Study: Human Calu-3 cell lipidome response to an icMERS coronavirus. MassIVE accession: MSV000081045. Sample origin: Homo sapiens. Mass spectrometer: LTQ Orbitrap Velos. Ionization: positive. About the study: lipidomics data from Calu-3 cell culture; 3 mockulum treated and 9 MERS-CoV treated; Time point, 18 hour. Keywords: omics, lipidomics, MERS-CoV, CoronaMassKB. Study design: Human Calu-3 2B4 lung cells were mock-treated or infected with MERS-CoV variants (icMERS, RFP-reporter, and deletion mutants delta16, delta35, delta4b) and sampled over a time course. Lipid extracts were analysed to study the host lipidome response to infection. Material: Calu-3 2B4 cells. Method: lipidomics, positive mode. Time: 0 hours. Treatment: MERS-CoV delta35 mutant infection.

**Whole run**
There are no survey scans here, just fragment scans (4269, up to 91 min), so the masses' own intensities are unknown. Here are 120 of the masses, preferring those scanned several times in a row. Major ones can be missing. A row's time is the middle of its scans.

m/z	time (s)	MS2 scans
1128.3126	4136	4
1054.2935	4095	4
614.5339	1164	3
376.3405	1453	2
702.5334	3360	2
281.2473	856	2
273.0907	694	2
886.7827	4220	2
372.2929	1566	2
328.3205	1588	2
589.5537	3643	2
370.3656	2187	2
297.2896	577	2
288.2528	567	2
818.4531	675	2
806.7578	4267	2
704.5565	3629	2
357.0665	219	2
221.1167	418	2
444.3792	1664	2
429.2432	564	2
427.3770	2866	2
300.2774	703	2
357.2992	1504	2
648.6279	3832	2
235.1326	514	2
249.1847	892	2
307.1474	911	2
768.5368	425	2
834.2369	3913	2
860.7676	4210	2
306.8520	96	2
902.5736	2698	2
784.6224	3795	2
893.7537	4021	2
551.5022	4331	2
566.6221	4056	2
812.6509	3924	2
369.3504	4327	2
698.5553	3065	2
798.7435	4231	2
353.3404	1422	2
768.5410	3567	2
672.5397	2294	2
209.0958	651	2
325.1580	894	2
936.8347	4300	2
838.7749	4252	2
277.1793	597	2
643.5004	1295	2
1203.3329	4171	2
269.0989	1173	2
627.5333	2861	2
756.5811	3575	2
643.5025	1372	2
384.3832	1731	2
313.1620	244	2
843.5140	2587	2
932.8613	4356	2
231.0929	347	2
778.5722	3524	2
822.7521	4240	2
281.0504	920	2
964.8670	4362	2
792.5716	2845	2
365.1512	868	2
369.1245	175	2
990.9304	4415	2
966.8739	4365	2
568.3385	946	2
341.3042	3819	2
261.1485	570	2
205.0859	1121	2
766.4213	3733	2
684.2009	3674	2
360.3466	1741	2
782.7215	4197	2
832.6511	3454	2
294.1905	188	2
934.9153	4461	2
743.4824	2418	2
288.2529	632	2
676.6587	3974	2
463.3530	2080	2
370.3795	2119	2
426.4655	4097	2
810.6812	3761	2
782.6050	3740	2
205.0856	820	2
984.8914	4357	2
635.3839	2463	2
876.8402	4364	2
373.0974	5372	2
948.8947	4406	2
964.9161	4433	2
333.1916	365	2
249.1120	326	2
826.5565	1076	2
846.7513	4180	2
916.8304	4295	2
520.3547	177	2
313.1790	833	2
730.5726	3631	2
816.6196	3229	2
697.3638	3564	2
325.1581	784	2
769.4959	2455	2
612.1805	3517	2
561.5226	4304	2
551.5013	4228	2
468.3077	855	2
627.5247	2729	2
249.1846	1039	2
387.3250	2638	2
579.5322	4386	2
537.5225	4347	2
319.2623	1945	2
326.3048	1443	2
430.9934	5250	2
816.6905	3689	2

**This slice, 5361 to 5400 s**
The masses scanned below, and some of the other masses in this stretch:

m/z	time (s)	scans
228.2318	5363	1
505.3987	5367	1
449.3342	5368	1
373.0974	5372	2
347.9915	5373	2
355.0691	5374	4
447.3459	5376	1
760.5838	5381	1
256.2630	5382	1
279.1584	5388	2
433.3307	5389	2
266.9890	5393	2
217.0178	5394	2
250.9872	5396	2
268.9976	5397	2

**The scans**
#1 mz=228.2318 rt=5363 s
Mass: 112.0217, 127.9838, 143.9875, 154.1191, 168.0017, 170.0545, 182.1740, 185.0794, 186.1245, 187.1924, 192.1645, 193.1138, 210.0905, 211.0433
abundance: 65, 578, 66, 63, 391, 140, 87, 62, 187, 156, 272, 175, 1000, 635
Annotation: Best ion formula, uncertain: C14H30NO+. Some main peaks are unassigned, so the spectrum may be mixed.

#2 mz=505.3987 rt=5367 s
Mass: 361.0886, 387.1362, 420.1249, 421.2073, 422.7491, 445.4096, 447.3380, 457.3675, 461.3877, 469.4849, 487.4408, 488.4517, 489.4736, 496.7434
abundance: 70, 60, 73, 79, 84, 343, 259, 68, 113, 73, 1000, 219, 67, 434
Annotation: Best ion formula, uncertain: C30H53N2O4+. This scan alone may not settle the call.

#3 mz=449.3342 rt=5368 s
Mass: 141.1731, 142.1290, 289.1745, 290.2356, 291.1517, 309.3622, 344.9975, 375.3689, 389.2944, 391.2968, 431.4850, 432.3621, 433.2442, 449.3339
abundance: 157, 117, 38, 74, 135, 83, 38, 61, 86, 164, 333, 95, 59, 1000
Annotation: Best ion formula, uncertain: C26H45N2O4+. This scan alone may not settle the call.

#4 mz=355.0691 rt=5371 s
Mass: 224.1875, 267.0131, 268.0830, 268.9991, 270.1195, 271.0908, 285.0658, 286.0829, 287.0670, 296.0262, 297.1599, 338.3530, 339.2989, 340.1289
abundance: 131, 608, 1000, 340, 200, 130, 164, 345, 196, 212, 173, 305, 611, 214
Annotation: Reads as siloxane background ion. This scan alone may not settle the call. (p = 0.93)

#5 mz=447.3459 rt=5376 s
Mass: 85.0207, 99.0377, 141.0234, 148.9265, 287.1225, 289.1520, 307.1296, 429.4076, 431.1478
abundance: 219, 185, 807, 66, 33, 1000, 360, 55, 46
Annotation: Best ion formula, uncertain: C28H47O4+. This scan alone may not settle the call. Some main peaks are unassigned, so the spectrum may be mixed.

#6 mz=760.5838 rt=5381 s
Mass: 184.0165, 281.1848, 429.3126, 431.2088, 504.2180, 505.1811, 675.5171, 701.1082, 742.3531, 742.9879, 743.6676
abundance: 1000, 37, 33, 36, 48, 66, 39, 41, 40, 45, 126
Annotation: The ion is C42H83NO8P+. This scan alone may not settle the call.

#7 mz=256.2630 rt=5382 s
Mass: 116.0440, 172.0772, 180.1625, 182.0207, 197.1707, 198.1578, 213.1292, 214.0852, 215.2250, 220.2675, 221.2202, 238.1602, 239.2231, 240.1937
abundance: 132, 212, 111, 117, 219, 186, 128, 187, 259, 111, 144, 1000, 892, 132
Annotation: Best ion formula, uncertain: C16H34NO+.

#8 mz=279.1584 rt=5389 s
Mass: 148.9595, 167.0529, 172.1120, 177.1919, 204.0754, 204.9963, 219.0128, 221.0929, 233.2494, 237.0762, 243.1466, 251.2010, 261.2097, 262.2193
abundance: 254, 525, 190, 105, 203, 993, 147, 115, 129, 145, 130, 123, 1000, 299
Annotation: The ion is C16H23O4+. This scan alone may not settle the call. Some main peaks are unassigned, so the spectrum may be mixed.

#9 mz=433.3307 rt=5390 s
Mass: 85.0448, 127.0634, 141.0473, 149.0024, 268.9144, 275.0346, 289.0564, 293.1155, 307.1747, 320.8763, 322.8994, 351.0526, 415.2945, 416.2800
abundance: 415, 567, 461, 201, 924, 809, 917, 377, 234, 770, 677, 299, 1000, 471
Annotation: Best ion formula, uncertain: C27H45O4+. This scan alone may not settle the call. Some main peaks are unassigned, so the spectrum may be mixed.

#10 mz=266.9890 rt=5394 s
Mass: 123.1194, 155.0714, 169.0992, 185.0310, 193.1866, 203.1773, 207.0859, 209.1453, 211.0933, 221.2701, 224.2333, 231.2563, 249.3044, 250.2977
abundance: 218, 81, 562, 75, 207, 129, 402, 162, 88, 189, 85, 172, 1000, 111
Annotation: Reads as inorganic or metal-containing ion. This scan alone may not settle the call. (p = 0.78)

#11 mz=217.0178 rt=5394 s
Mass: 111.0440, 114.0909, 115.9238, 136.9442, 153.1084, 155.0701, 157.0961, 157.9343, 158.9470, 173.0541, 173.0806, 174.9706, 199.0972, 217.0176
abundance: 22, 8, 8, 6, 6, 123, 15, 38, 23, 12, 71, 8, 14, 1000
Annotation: Small ions: 111.0440 C6H7O2+.

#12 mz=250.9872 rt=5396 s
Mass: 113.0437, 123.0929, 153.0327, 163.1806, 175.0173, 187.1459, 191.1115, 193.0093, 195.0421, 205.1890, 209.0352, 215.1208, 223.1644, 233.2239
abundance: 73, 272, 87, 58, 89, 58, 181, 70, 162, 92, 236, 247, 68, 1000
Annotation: Reads as inorganic or metal-containing ion. This scan alone may not settle the call. (p = 0.78)

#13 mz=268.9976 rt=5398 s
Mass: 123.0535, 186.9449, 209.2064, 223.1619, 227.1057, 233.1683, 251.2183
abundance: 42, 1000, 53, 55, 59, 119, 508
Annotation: Likely salt cluster ion: C6H9O6Na4+. This scan alone may not settle the call. (p = 0.95)

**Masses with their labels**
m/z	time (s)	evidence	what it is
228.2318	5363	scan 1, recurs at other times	tentatively C14H30NO+ (the spectrum may be mixed) (perhaps background, or a peak's tail)
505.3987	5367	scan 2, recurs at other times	tentatively C30H53N2O4+ (perhaps background, or a peak's tail)
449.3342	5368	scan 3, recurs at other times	tentatively C26H45N2O4+ (perhaps background, or a peak's tail)
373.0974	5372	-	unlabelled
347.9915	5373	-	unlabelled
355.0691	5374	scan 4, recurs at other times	probably a siloxane background ion (perhaps background, or a peak's tail)
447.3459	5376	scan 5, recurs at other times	tentatively C28H47O4+ (the spectrum may be mixed) (perhaps background, or a peak's tail)
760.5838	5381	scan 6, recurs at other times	probably C42H83NO8P+ (perhaps background, or a peak's tail)
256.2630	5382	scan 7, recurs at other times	tentatively C16H34NO+ (perhaps background, or a peak's tail)
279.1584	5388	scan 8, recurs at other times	probably C16H23O4+ (the spectrum may be mixed) (perhaps background, or a peak's tail)
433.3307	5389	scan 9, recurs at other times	tentatively C27H45O4+ (the spectrum may be mixed) (perhaps background, or a peak's tail)
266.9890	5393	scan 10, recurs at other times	probably an inorganic or metal-containing ion (perhaps background, or a peak's tail)
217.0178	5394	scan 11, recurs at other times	unlabelled (perhaps background, or a peak's tail)
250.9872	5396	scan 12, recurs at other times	probably an inorganic or metal-containing ion (perhaps background, or a peak's tail)
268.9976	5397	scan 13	probably a salt cluster ion